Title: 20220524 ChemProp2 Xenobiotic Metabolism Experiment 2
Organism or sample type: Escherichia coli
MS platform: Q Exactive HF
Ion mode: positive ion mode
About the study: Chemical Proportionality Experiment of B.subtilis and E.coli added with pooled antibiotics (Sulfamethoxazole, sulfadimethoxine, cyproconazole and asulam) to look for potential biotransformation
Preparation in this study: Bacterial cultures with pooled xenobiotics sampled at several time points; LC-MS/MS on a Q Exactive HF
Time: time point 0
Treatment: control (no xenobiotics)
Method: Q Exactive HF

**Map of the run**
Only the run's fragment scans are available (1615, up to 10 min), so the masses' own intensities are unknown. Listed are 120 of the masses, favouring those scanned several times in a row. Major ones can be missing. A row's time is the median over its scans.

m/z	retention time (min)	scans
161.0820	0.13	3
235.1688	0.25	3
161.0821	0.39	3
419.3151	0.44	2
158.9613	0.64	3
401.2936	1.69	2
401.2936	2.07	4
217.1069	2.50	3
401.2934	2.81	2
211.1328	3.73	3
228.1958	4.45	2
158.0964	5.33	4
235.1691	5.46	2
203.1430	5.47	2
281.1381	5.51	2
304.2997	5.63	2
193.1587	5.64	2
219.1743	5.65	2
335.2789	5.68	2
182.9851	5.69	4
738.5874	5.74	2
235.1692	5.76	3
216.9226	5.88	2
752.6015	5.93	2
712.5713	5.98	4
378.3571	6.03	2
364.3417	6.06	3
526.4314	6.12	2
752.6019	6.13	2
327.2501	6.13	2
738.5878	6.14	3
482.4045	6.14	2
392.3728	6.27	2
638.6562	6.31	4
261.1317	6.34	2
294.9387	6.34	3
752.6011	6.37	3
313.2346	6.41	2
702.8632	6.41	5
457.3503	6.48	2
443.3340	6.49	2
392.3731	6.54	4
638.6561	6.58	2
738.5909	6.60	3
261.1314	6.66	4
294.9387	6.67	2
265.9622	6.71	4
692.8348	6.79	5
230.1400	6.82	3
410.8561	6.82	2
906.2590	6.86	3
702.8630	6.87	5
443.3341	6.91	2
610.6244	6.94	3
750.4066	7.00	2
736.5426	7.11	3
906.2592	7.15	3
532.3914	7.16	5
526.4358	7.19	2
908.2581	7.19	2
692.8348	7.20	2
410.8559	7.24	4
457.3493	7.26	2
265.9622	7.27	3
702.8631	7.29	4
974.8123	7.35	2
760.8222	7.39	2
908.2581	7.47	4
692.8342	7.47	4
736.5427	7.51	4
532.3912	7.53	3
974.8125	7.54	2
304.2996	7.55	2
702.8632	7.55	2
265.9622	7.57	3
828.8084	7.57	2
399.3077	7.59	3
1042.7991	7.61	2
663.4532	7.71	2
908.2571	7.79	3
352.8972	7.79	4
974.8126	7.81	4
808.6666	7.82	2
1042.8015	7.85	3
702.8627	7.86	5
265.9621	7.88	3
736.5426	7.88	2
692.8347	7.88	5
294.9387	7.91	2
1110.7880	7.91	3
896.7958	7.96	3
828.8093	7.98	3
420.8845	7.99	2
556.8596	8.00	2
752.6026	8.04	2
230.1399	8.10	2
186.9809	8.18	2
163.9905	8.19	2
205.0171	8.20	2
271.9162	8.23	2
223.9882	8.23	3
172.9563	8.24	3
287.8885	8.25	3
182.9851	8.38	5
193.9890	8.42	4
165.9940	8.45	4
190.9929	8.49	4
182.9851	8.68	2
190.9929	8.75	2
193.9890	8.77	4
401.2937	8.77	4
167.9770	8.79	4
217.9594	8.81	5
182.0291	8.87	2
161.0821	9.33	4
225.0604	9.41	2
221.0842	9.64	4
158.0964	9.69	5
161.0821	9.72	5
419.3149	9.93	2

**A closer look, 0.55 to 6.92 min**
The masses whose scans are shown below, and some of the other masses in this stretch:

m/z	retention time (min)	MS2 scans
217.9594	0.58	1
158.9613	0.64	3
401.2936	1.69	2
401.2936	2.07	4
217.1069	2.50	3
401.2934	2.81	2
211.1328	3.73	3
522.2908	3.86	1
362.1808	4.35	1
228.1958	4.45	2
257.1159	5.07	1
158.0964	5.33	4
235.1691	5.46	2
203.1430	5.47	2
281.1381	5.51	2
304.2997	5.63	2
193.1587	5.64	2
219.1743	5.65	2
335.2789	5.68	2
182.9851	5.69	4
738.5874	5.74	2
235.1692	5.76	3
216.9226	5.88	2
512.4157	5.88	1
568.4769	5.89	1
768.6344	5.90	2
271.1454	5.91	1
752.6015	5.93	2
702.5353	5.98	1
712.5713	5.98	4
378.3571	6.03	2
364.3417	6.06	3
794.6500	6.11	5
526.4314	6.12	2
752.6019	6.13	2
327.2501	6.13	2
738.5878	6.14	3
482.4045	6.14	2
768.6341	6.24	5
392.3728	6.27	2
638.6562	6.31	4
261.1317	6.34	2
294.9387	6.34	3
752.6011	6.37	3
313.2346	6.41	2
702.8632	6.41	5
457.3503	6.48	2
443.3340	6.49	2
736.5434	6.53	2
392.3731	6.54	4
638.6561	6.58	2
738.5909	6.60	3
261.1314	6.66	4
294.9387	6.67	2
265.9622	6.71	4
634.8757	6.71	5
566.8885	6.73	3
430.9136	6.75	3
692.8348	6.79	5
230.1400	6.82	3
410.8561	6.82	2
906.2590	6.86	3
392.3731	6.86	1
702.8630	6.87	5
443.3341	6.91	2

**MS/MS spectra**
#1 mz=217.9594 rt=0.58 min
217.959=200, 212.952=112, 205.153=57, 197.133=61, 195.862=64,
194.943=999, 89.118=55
Likely inorganic or metal-containing ion. (p = 0.65)

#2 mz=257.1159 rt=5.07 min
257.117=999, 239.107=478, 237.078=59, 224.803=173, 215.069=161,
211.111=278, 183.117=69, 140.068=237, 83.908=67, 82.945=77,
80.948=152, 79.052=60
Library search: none. Formula: undetermined. Losses from the precursor: H2O to 239.107, C3H6 to 215.069, CH2O2 to 211.111.

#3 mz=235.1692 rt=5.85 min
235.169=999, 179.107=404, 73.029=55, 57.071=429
[M+H]+ of C15H22O2; probably 3,5-Ditert-butyl-4-hydroxybenzaldehyde, CC(C)(C)c1cc(C=O)cc(C(C)(C)C)c1O or a near isomer. (p = 0.84).
Assigned peaks: 57.071 C4H9+; 73.029 C3H5O2+; 179.107 C11H15O2+ loss of C4H8; 235.169 C15H23O2+ precursor
Possible structures for C15H22O2 [M+H]+ (probability): 3,5-Ditert-butyl-4-hydroxybenzaldehyde, CC(C)(C)c1cc(C=O)cc(C(C)(C)C)c1O: 48%; 3,5-Di-tert-butylsalicylaldehyde, CC(C)(C)c1cc(C=O)c(O)c(C(C)(C)C)c1: 12%; something else: 40%

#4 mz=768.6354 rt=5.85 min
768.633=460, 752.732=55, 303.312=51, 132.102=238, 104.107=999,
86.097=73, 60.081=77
Ion formula probably C45H86NO8+.
Assigned peaks: 60.081 C3H10N+; 86.097 C5H12N+; 104.107 C5H14NO+; 132.102 C6H14NO2+; 768.633 C45H86NO8+ precursor

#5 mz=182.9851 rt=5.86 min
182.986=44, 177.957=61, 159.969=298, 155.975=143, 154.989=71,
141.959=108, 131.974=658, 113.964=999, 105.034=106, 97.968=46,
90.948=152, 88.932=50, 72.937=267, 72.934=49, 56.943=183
Likely inorganic or metal-containing ion. (p = 0.80)

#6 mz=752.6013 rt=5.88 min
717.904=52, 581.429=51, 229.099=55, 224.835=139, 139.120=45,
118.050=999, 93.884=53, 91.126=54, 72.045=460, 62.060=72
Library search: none. Formula: undetermined. Low-mass fragments fit 118.050 C4H8NO3+, 62.060 C2H8NO+.

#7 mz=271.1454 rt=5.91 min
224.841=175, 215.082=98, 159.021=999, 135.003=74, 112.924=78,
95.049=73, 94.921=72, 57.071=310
C14H24O3P+; most likely C14H23O3P as [M+H]+. No structure assigned. (p = 0.84).
Assigned peaks: 57.071 C4H9+; 159.021 C6H8O3P+; 215.082 C10H16O3P+ loss of C4H8
Possible structures for C14H23O3P [M+H]+ (probability): (2,4-ditert-butylphenyl) dihydrogen phosphite, CC(C)(C)c1ccc(OP(O)O)c(C(C)(C)C)c1: 36%; something else: 64%

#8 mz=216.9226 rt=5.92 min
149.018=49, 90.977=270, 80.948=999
Likely inorganic or metal-containing ion. (p = 0.65)

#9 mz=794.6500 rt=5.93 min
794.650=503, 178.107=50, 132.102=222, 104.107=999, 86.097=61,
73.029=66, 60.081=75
Ion formula probably C47H88NO8+. (p = 0.67).
Assigned peaks: 60.081 C3H10N+; 73.029 C3H5O2+; 86.097 C5H12N+; 104.107 C5H14NO+; 132.102 C6H14NO2+; 178.107 C7H16NO4+; 794.650 C47H88NO8+ precursor

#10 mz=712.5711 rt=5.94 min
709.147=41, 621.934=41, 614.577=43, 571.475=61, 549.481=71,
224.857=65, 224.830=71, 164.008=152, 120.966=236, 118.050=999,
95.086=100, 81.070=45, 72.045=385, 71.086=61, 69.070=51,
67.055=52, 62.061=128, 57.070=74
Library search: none. Formula: undetermined. Low-mass fragments fit 118.050 C4H8NO3+, 95.086 C7H11+, 71.086 C5H11+, 67.055 C5H7+.

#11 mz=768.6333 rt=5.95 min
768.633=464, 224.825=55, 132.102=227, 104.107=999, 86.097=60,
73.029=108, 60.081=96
Ion formula probably C45H86NO8+.
Assigned peaks: 60.081 C3H10N+; 73.029 C3H5O2+; 86.097 C5H12N+; 104.107 C5H14NO+; 132.102 C6H14NO2+; 768.633 C45H86NO8+ precursor

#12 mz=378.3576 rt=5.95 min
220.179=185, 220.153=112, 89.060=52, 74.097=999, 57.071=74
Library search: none. Formula: undetermined. Low-mass fragments fit 89.060 C4H9O2+, 74.097 C4H12N+.

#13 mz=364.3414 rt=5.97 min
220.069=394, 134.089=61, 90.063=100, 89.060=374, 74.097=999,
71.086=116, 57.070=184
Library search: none. Formula: undetermined. Low-mass fragments fit 89.060 C4H9O2+, 74.097 C4H12N+, 71.086 C5H11+. Possible markers: 89.060 (polyethylene glycol unit).

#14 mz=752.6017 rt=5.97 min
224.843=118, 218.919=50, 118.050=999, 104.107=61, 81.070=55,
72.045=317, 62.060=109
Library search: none. Formula candidates: C44H82NO8+ 0.43. Low-mass fragments fit 118.050 C4H8NO3+, 104.107 C5H14NO+, 72.045 C3H6NO+, 62.060 C2H8NO+.

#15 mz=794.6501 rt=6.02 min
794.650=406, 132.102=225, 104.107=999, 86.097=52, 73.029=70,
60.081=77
Ion formula probably C47H88NO8+. (p = 0.67).
Assigned peaks: 60.081 C3H10N+; 73.029 C3H5O2+; 86.097 C5H12N+; 104.107 C5H14NO+; 132.102 C6H14NO2+; 794.650 C47H88NO8+ precursor

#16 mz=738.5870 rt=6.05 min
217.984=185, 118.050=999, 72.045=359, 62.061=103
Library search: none. Formula candidates: C43H80NO8+ 0.78. The first would be C43H79NO8 as [M+H]+. If C43H80NO8+: assigned product ions: 118.050 C4H8NO3+, 72.045 C3H6NO+, 62.061 C2H8NO+.

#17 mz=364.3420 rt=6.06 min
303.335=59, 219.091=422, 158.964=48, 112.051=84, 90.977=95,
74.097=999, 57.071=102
Ion formula probably C20H46NO4+. A better scan would help confirm this. (p = 0.78).
Assigned peaks: 57.071 C4H9+

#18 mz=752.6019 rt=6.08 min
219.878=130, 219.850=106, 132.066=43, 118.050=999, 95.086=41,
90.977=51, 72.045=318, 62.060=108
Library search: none. Formula candidates: C44H82NO8+ 0.56. The first would be C44H81NO8 as [M+H]+. If C44H82NO8+: fragment formulas: 132.066 C5H10NO3+, 118.050 C4H8NO3+, 95.086 C7H11+, 72.045 C3H6NO+, 62.060 C2H8NO+.

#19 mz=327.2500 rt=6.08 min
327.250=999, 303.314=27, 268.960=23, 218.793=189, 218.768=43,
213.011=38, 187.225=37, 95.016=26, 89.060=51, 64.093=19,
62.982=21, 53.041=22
Composition C17H36NaO4+; not identified further. This ion alone may not settle the call.

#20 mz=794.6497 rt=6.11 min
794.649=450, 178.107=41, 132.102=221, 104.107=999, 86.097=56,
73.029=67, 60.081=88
Ion formula probably C47H88NO8+. (p = 0.67).
Assigned peaks: 60.081 C3H10N+; 73.029 C3H5O2+; 86.097 C5H12N+; 104.107 C5H14NO+; 132.102 C6H14NO2+; 178.107 C7H16NO4+; 794.649 C47H88NO8+ precursor

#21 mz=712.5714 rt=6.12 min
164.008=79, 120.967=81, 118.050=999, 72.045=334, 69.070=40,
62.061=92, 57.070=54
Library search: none. Formula candidates: C41H78NO8+ 0.76. The first would be C41H77NO8 as [M+H]+. If C41H78NO8+: assigned product ions: 118.050 C4H8NO3+, 72.045 C3H6NO+, 69.070 C5H9+, 62.061 C2H8NO+, 57.070 C4H9+.

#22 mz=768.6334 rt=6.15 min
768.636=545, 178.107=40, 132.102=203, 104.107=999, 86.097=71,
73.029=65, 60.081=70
Ion formula probably C45H86NO8+.
Assigned peaks: 60.081 C3H10N+; 73.029 C3H5O2+; 86.097 C5H12N+; 104.107 C5H14NO+; 132.102 C6H14NO2+; 178.107 C7H16NO4+; 768.636 C45H86NO8+ precursor

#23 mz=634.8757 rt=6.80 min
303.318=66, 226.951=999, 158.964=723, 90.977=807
Likely salt cluster ion. (p = 0.80)

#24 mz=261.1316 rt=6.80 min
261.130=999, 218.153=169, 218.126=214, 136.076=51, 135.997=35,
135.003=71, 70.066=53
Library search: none. Formula: undetermined. Losses from the precursor: HNCO to 218.126. Low-mass fragments fit 136.076 C8H10NO+. Possible markers: 136.076 (tyrosine immonium).

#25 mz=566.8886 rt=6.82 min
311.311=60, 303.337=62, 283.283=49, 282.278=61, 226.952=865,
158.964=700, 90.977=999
Likely salt cluster ion. (p = 0.80)

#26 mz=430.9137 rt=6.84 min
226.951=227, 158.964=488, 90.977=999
Likely salt cluster ion. (p = 0.84)

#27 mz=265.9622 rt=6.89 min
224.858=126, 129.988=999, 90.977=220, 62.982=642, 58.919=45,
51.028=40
Likely inorganic or metal-containing ion. (p = 0.80)

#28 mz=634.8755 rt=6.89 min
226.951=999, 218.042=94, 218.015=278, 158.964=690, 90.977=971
Likely salt cluster ion. (p = 0.80)

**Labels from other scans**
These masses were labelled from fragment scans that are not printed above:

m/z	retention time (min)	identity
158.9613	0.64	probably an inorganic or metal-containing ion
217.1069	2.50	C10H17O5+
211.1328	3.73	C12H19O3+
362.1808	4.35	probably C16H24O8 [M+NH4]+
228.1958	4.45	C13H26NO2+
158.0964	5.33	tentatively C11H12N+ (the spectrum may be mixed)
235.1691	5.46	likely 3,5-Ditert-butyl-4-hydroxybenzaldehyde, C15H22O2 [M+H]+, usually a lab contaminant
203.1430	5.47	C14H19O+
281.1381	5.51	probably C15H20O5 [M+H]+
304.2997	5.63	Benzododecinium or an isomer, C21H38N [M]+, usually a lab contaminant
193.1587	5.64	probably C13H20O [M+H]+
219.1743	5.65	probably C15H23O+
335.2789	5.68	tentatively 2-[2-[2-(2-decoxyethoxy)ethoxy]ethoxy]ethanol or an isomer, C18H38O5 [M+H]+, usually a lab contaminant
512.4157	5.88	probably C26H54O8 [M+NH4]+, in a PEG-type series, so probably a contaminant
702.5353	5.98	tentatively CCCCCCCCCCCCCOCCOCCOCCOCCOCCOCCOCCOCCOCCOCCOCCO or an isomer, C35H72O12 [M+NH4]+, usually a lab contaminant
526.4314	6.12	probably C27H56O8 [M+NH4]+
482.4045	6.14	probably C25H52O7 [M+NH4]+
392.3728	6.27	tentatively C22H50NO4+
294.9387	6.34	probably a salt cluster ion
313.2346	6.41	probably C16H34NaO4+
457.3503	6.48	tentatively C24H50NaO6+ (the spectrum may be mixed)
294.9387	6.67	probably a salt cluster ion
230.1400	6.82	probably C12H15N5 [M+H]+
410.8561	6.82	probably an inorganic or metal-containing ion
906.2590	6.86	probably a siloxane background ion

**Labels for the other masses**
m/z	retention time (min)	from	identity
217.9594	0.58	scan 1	probably an inorganic or metal-containing ion
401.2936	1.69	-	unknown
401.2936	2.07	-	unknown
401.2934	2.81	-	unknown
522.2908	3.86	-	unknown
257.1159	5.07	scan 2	unknown
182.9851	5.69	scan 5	probably an inorganic or metal-containing ion
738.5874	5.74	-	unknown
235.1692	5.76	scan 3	likely 3,5-Ditert-butyl-4-hydroxybenzaldehyde or an isomer, C15H22O2 [M+H]+, usually a lab contaminant
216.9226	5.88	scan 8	probably an inorganic or metal-containing ion
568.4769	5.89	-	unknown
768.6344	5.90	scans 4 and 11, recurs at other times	tentatively C45H86NO8+ (perhaps background, or a peak's tail)
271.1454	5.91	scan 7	probably C14H23O3P [M+H]+
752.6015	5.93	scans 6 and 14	unknown
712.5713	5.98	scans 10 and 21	unknown
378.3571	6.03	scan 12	unknown
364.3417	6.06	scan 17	tentatively C20H46NO4+, in a PEG-type series, so probably a contaminant
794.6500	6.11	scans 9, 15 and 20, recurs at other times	tentatively C47H88NO8+ (perhaps background, or a peak's tail)
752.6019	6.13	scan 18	unknown
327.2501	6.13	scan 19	probably C17H36NaO4+
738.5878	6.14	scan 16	unknown
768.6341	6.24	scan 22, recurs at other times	tentatively C45H86NO8+ (perhaps background, or a peak's tail)
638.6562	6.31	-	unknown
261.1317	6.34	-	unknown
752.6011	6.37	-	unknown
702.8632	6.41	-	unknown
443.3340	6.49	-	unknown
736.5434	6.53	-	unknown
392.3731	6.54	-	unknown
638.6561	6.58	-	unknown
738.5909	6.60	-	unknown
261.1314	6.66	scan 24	unknown
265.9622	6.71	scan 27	probably an inorganic or metal-containing ion
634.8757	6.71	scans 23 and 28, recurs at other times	probably a salt cluster ion (perhaps background, or a peak's tail)
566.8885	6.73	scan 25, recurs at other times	probably a salt cluster ion (perhaps background, or a peak's tail)
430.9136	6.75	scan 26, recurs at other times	probably a salt cluster ion (perhaps background, or a peak's tail)
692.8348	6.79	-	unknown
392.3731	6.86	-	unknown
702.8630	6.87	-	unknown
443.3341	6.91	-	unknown